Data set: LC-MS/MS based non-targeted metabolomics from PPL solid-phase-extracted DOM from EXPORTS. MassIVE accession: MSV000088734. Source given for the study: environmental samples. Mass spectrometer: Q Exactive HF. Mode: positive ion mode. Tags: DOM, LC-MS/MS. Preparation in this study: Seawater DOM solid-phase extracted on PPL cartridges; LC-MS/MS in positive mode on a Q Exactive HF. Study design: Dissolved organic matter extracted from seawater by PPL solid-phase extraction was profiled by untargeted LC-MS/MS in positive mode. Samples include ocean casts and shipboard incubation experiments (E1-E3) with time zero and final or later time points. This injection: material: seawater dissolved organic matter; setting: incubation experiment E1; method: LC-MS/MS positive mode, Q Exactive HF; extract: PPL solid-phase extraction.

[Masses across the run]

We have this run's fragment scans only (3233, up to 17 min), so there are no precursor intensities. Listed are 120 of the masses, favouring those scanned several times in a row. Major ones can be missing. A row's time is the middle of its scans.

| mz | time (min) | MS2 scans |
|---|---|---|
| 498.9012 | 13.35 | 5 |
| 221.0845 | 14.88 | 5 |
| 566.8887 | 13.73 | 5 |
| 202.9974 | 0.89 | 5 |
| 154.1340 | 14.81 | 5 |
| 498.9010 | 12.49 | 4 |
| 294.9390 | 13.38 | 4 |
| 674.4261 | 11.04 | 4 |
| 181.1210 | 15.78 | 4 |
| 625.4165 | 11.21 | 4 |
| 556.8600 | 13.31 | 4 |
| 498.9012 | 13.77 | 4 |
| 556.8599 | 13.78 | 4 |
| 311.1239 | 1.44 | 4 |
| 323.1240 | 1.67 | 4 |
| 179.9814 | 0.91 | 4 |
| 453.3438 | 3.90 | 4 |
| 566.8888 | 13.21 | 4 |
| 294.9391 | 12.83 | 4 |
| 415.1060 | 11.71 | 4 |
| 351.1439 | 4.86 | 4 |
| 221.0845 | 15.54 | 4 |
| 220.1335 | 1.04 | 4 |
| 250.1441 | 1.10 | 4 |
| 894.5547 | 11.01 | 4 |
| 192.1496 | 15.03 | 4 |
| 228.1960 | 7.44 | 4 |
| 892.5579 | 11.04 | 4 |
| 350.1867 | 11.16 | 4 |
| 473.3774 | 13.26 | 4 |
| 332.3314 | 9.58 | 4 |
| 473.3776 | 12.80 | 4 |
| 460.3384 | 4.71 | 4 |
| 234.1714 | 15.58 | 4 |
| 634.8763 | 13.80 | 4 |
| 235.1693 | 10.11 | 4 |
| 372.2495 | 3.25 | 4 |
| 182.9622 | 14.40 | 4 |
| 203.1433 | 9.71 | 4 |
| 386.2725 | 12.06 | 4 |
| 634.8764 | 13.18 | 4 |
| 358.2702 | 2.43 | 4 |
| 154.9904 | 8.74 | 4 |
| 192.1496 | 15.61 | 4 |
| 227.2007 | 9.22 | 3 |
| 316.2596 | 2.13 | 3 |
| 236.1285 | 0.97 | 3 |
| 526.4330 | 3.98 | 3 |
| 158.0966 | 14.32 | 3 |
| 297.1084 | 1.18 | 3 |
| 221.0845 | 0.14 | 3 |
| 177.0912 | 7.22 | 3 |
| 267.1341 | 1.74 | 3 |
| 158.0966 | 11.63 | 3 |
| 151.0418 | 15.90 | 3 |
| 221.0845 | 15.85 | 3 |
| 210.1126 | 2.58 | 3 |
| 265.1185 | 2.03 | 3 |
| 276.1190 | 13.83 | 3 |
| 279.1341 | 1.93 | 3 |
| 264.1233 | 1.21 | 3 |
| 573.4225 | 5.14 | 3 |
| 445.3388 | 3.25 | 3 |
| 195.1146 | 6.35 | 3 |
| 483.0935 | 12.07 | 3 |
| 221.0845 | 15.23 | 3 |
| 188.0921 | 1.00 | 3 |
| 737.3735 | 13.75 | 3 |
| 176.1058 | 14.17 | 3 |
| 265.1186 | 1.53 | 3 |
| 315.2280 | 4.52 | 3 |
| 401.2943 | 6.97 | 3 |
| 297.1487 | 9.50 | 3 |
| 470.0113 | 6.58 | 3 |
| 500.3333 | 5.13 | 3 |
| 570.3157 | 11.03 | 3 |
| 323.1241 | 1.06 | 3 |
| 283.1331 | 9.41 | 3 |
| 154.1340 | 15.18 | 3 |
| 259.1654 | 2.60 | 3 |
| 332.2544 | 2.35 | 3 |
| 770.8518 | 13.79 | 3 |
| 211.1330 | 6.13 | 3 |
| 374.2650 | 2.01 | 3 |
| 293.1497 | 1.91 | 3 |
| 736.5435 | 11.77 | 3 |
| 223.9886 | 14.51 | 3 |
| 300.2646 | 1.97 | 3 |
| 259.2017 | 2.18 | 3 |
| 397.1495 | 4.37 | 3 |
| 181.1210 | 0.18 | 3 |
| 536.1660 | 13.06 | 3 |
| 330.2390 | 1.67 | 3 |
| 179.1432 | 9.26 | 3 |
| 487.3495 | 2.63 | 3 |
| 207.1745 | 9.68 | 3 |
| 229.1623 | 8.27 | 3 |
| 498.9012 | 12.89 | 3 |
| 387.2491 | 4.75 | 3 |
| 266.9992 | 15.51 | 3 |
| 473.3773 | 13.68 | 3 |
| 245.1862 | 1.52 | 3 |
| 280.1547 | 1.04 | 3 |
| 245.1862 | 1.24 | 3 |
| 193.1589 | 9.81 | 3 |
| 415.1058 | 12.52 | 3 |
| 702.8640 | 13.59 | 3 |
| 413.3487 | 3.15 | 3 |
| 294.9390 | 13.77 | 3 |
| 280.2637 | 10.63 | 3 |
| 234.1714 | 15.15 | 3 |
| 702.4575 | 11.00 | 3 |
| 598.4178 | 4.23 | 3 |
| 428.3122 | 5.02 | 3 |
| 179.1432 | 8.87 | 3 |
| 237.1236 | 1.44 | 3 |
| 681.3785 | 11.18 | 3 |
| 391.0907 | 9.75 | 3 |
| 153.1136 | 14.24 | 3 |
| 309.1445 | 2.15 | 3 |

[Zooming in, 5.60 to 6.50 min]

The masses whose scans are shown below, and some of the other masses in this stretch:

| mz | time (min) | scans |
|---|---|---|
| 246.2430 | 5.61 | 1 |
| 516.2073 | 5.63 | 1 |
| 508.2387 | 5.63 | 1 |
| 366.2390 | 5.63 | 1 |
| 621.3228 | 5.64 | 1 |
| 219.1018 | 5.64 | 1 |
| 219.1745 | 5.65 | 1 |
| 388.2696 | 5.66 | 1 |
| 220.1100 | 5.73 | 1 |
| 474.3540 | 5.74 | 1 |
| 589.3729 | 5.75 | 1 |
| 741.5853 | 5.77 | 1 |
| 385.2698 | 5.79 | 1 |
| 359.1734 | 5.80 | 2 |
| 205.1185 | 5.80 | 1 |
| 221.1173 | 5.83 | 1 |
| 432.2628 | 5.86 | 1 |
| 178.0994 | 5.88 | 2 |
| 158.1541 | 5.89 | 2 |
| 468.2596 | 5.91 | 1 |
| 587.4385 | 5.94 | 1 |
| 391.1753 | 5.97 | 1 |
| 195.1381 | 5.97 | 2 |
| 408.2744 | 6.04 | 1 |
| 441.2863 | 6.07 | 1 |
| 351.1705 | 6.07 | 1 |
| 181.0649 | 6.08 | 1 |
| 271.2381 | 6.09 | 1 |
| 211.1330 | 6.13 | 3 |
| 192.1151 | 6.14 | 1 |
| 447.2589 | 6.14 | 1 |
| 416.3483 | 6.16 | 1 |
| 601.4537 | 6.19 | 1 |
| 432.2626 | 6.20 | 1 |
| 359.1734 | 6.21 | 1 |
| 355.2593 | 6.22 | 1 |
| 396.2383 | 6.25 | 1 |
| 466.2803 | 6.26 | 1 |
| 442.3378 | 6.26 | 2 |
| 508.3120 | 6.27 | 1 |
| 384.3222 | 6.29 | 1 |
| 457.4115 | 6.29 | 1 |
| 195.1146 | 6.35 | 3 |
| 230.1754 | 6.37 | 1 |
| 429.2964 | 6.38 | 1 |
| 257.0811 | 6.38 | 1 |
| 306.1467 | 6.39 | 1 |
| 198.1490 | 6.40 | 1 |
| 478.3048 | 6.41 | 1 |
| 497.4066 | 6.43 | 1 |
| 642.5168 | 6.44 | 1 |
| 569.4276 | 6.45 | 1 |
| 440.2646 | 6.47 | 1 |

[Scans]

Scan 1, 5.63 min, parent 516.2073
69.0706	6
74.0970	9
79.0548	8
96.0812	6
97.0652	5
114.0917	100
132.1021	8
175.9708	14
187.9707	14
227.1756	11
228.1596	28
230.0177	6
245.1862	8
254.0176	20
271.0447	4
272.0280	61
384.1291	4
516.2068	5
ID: Low-mass fragments fit 132.1021 C6H14NO2+, 114.0917 C6H12NO+, 96.0812 C6H10N+, 79.0548 C6H7+, 74.0970 C4H12N+, 69.0706 C5H9+. No confident formula. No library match.

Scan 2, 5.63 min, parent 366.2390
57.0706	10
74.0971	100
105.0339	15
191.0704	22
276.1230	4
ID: C19H32N3O4+ fits the precursor's mass; [M+H]+ of C19H31N3O4. Structure not assigned.
Peak assignments: 191.0704 C11H11O3+ (loss of C8H21N3O); 105.0339 C7H5O+; 74.0971 C4H12N+; 57.0706 C4H9+

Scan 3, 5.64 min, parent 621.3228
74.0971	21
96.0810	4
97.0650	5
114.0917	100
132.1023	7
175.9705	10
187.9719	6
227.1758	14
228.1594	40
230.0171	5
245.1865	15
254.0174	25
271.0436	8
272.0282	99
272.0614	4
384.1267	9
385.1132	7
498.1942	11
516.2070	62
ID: Low-mass fragments fit 132.1023 C6H14NO2+, 114.0917 C6H12NO+, 74.0971 C4H12N+. No confident formula. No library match.

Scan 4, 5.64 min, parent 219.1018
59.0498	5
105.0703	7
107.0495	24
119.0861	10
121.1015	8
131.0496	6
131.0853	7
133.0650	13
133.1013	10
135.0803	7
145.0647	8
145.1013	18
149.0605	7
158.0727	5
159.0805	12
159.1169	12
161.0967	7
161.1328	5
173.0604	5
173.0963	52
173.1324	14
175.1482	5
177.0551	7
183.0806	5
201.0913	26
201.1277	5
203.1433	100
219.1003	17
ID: The ion is C13H15O3+. (p = 1.00).
Peak assignments: 219.1003 C13H15O3+ (precursor); 201.0913 C13H13O2+ (loss of H2O); 183.0806 C13H11O+ (loss of 2 H2O); 177.0551 C10H9O3+ (loss of C3H6); 173.0963 C12H13O+ (loss of CH2O2); 173.0604 C11H9O2+ (loss of C2H6O); 161.0967 C11H13O+ (loss of C2H2O2); 159.0805 C11H11O+ (loss of C2H4O2); 149.0605 C9H9O2+ (loss of C4H6O); 145.1013 C11H13+ (loss of C2H2O3); 145.0647 C10H9O+ (loss of C3H6O2); 135.0803 C9H11O+ (loss of C4H4O2); 133.1013 C10H13+ (loss of C3H2O3); 133.0650 C9H9O+ (loss of C4H6O2); 131.0853 C10H11+ (loss of C3H4O3); 131.0496 C9H7O+ (loss of C4H8O2); 121.1015 C9H13+ (loss of C4H2O3); 119.0861 C9H11+ (loss of C4H4O3); 107.0495 C7H7O+ (loss of C6H8O2); 105.0703 C8H9+ (loss of C5H6O3); 59.0498 C3H7O+ (loss of C10H8O2)

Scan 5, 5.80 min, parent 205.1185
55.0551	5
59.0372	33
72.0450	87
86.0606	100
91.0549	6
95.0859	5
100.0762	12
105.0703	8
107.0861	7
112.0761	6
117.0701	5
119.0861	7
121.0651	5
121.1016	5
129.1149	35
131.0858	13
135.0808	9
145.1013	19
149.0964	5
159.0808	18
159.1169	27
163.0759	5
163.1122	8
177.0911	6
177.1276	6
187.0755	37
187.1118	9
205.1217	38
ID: Likely formula C8H16N2O4 ([M+H]+, ion C8H17N2O4+). (p = 0.96).
Structure candidates for C8H16N2O4 [M+H]+, most likely first: (8-amino-8-oxooctyl) nitrate, NC(=O)CCCCCCCO[N+](=O)[O-]: 37%; other: 63%
Peak assignments: 112.0761 C6H10NO+ (loss of C2H7NO3); 100.0762 C5H10NO+ (loss of C3H7NO3); 95.0859 C7H11+ (loss of CH6N2O4); 91.0549 C7H7+; 86.0606 C4H8NO+ (loss of C4H9NO3); 72.0450 C3H6NO+ (loss of C5H11NO3); 55.0551 C4H7+ (loss of C4H10N2O4)

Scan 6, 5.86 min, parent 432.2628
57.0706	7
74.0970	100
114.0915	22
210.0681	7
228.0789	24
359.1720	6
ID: Low-mass fragments fit 114.0915 C6H12NO+, 74.0970 C4H12N+, 57.0706 C4H9+. Candidate ion formulas, none certain: C25H35N3NaO2+ 0.11. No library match.

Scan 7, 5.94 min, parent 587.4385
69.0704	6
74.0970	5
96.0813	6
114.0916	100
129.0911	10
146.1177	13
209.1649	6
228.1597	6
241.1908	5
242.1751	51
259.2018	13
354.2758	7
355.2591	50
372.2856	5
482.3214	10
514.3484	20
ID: Likely formula C30H55N3O7 ([M+NH4]+, ion C30H59N4O7+). (p = 0.95).
Peak assignments: 354.2758 C19H36N3O3+; 259.2018 C13H27N2O3+; 242.1751 C13H24NO3+; 228.1597 C12H22NO3+; 209.1649 C12H21N2O+; 146.1177 C7H16NO2+; 129.0911 C7H13O2+; 114.0916 C6H12NO+; 96.0813 C6H10N+; 74.0970 C4H12N+; 69.0704 C5H9+

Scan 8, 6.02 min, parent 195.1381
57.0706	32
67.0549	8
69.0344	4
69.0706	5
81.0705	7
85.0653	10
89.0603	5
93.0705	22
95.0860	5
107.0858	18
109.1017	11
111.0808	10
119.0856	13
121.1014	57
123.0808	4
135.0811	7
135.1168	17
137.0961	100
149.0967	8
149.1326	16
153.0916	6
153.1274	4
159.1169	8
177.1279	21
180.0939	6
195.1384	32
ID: The ion is C12H19O2+. (p = 1.00).
Peak assignments: 195.1384 C12H19O2+ (precursor); 177.1279 C12H17O+ (loss of H2O); 159.1169 C12H15+ (loss of 2 H2O); 153.1274 C10H17O+ (loss of C2H2O); 153.0916 C9H13O2+ (loss of C3H6); 149.1326 C11H17+ (loss of CH2O2); 149.0967 C10H13O+ (loss of C2H6O); 137.0961 C9H13O+ (loss of C3H6O); 135.1168 C10H15+ (loss of C2H4O2); 135.0811 C9H11O+ (loss of C3H8O); 123.0808 C8H11O+ (loss of C4H8O); 121.1014 C9H13+ (loss of C3H6O2); 119.0856 C9H11+ (loss of C3H8O2); 111.0808 C7H11O+ (loss of C5H8O); 109.1017 C8H13+ (loss of C4H6O2); 107.0858 C8H11+ (loss of C4H8O2); 95.0860 C7H11+ (loss of C5H8O2); 93.0705 C7H9+ (loss of C5H10O2); 85.0653 C5H9O+ (loss of C7H10O); 81.0705 C6H9+ (loss of C6H10O2); 69.0706 C5H9+ (loss of C7H10O2); 69.0344 C4H5O+ (loss of C8H14O); 67.0549 C5H7+ (loss of C7H12O2); 57.0706 C4H9+ (loss of C8H10O2)

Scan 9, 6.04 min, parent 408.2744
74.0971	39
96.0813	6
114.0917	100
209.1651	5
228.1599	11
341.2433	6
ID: Tentative composition C23H38NO5+. (p = 0.61).
Peak assignments: 228.1599 C12H22NO3+ (loss of C11H16O2); 114.0917 C6H12NO+; 96.0813 C6H10N+; 74.0971 C4H12N+

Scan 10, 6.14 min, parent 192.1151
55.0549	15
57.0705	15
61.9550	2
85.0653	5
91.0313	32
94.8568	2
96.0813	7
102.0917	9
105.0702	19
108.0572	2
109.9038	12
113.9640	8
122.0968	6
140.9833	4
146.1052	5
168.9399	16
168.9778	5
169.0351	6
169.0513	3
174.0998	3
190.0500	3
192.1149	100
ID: Tentative composition C9H19ClNO+. The call may need more than this one scan. (p = 0.84).
Structure candidates for C9H18ClNO [M+H]+, most likely first: N-(4-chlorobutyl)pentanamide, CCCCC(=O)NCCCCCl: 31%; N-(4-chlorobutyl)-3-methylbutanamide, CC(C)CC(=O)NCCCCCl: 13%; other: 56%
Peak assignments: 192.1149 C9H19ClNO+ (precursor); 108.0572 C4H11ClN+ (loss of C5H8O); 102.0917 C5H12NO+ (loss of C4H7Cl); 96.0813 C6H10N+; 91.0313 C4H8Cl+ (loss of C5H11NO); 85.0653 C5H9O+ (loss of C4H10ClN); 57.0705 C4H9+ (loss of C5H10ClNO); 55.0549 C4H7+ (loss of C5H12ClNO)

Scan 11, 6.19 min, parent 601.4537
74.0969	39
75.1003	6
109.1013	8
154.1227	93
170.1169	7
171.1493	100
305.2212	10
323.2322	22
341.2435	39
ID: Low-mass fragments fit 109.1013 C8H13+, 74.0969 C4H12N+. No confident formula. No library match.

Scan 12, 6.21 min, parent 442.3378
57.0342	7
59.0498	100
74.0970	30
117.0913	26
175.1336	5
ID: The ion is C21H48NO8+. (p = 0.93). Class: Organooxygen compounds.
Peak assignments: 175.1336 C9H19O3+; 117.0913 C6H13O2+; 59.0498 C3H7O+; 57.0342 C3H5O+

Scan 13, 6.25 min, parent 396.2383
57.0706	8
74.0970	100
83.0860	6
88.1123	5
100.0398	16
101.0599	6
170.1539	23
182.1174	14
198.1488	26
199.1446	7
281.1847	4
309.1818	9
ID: The ion is C21H34NO6+. Another ion of the same compound would help confirm this. (p = 0.93).
Peak assignments: 198.1488 C11H20NO2+ (loss of C10H14O4); 182.1174 C10H16NO2+; 170.1539 C10H20NO+; 101.0599 C5H9O2+; 100.0398 C4H6NO2+; 88.1123 C5H14N+; 83.0860 C6H11+; 74.0970 C4H12N+; 57.0706 C4H9+

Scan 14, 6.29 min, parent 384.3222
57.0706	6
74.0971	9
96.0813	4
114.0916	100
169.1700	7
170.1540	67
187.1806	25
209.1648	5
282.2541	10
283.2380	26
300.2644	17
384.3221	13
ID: Likely formula C21H41N3O3 ([M+H]+, ion C21H42N3O3+). (p = 0.99). Class: Fatty Acyls.
Peak assignments: 384.3221 C21H42N3O3+ (precursor); 282.2541 C16H32N3O+ (loss of C5H10O2); 209.1648 C12H21N2O+ (loss of C9H21NO2); 187.1806 C10H23N2O+ (loss of C11H19NO2); 170.1540 C10H20NO+; 169.1700 C10H21N2+; 114.0916 C6H12NO+; 96.0813 C6H10N+; 74.0971 C4H12N+; 57.0706 C4H9+

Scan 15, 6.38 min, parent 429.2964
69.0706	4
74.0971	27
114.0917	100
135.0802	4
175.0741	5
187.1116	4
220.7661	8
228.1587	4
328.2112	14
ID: Likely formula C22H40N2O6 ([M+H]+, ion C22H41N2O6+). (p = 0.72).
Peak assignments: 187.1116 C13H15O+; 135.0802 C9H11O+; 114.0917 C6H12NO+; 74.0971 C4H12N+; 69.0706 C5H9+

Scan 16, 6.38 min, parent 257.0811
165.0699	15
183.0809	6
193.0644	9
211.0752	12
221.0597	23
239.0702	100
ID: Likely formula C15H12O4 ([M+H]+, ion C15H13O4+). (p = 0.90).
Peak assignments: 239.0702 C15H11O3+ (loss of H2O); 221.0597 C15H9O2+ (loss of 2 H2O); 211.0752 C14H11O2+ (loss of CH2O2); 183.0809 C13H11O+ (loss of C2H2O3); 165.0699 C13H9+ (loss of C2H4O4)

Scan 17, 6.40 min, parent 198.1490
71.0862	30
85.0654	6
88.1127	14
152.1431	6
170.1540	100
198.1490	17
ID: The ion is C11H20NO2+. May be an in-source fragment. (p = 1.00).
Peak assignments: 198.1490 C11H20NO2+ (precursor); 170.1540 C10H20NO+ (loss of CO); 152.1431 C10H18N+ (loss of CH2O2); 88.1127 C5H14N+ (loss of C6H6O2); 85.0654 C5H9O+ (loss of C6H11NO); 71.0862 C5H11+ (loss of C6H9NO2)

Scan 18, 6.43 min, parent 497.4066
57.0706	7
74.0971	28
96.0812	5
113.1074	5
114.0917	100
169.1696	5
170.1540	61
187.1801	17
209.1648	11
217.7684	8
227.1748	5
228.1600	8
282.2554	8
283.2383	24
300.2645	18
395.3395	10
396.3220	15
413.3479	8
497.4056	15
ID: Likely formula C27H52N4O4 ([M+H]+, ion C27H53N4O4+). (p = 0.97). Class: Fatty Acyls.
Peak assignments: 497.4056 C27H53N4O4+ (precursor); 395.3395 C22H43N4O2+ (loss of C5H10O2); 283.2383 C16H31N2O2+; 282.2554 C16H32N3O+; 228.1600 C12H22NO3+; 209.1648 C12H21N2O+; 170.1540 C10H20NO+; 169.1696 C10H21N2+; 114.0917 C6H12NO+; 113.1074 C6H13N2+; 96.0812 C6H10N+; 74.0971 C4H12N+; 57.0706 C4H9+

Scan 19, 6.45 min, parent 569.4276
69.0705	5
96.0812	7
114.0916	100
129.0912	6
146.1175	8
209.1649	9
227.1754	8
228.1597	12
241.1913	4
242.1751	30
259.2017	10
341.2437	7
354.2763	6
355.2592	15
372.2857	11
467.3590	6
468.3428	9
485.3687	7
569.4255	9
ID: Likely formula C30H56N4O6 ([M+H]+, ion C30H57N4O6+). (p = 0.99). Class: Fatty Acyls.
Structure candidates for C30H56N4O6 [M+H]+, most likely first: CCCCC(=O)NCCCCCC(=O)NCCCCCC(=O)NCCCCCC(=O)NCCCCCC(=O)OC (in silico): 14%; other: 86%
Peak assignments: 569.4255 C30H57N4O6+ (precursor); 354.2763 C19H36N3O3+; 341.2437 C18H33N2O4+; 259.2017 C13H27N2O3+; 242.1751 C13H24NO3+; 241.1913 C13H25N2O2+; 228.1597 C12H22NO3+; 227.1754 C12H23N2O2+; 209.1649 C12H21N2O+; 146.1175 C7H16NO2+; 129.0912 C7H13O2+; 114.0916 C6H12NO+; 96.0812 C6H10N+; 69.0705 C5H9+

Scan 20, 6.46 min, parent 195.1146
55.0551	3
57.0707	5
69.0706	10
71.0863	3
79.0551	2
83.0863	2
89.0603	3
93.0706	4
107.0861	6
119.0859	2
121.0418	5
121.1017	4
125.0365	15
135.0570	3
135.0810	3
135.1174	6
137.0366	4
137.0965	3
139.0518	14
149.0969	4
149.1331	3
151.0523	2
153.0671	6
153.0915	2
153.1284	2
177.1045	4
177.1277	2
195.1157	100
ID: Likely formula C8H19O3P ([M+H]+, ion C8H20O3P+). (p = 0.97). Class: Organic phosphonic acids and derivatives.
Structure candidates for C8H19O3P [M+H]+, most likely first: Octylphosphonic acid, CCCCCCCCP(=O)(O)O: 27%; other: 73%
Peak assignments: 195.1157 C8H20O3P+ (precursor); 151.0523 C5H12O3P+ (loss of C3H8); 139.0518 C4H12O3P+ (loss of C4H8); 137.0366 C4H10O3P+ (loss of C4H10); 125.0365 C3H10O3P+ (loss of C5H10); 107.0861 C8H11+; 93.0706 C7H9+; 83.0863 C6H11+; 79.0551 C6H7+; 71.0863 C5H11+ (loss of C3H9O3P); 69.0706 C5H9+; 57.0707 C4H9+ (loss of C4H11O3P); 55.0551 C4H7+

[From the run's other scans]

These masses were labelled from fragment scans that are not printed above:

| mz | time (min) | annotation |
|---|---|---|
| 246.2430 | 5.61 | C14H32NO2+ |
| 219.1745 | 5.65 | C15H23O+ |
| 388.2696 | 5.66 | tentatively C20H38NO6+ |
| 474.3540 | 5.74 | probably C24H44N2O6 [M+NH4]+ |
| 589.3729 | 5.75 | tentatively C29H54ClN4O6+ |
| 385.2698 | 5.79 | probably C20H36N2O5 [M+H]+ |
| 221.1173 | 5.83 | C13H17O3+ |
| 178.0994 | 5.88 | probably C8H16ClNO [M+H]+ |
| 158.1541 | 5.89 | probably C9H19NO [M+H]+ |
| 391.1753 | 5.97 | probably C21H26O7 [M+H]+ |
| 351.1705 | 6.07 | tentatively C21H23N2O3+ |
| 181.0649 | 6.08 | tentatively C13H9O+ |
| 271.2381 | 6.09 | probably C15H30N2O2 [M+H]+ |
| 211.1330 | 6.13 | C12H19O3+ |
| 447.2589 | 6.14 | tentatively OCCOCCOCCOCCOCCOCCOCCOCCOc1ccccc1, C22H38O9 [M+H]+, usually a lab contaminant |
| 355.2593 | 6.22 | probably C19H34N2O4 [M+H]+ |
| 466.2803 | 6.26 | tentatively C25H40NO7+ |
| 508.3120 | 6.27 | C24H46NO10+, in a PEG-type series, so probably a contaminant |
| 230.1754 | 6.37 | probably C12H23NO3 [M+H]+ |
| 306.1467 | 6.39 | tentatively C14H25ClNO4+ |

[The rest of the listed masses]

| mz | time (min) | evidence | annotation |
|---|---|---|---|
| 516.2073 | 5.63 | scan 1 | unknown |
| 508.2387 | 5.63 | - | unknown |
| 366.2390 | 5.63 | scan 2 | probably C19H31N3O4 [M+H]+ |
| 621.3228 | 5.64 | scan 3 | unknown |
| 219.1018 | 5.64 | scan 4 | C13H15O3+ |
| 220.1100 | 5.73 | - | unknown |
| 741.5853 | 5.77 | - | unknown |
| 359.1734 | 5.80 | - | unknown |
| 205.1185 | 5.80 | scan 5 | probably C8H16N2O4 [M+H]+ |
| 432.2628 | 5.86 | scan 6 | unknown |
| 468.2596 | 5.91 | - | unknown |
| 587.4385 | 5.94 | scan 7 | probably C30H55N3O7 [M+NH4]+ |
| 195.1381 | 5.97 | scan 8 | C12H19O2+ |
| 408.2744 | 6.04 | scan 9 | tentatively C23H38NO5+ |
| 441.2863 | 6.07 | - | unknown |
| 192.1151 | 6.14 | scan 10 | tentatively C9H19ClNO+ |
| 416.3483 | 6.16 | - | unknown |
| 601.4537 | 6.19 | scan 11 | unknown |
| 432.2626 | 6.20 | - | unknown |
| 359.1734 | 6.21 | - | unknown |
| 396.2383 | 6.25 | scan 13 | probably C21H34NO6+ |
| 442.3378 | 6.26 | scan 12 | C21H48NO8+ |
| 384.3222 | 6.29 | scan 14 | probably C21H41N3O3 [M+H]+ |
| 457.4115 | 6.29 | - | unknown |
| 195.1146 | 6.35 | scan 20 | probably C8H19O3P [M+H]+ |
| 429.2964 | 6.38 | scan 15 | probably C22H40N2O6 [M+H]+ |
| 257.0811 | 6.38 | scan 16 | probably C15H12O4 [M+H]+ |
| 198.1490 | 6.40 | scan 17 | C11H20NO2+ |
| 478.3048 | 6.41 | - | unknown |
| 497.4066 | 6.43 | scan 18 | probably C27H52N4O4 [M+H]+ |
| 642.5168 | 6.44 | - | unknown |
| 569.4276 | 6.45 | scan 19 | probably C30H56N4O6 [M+H]+ |
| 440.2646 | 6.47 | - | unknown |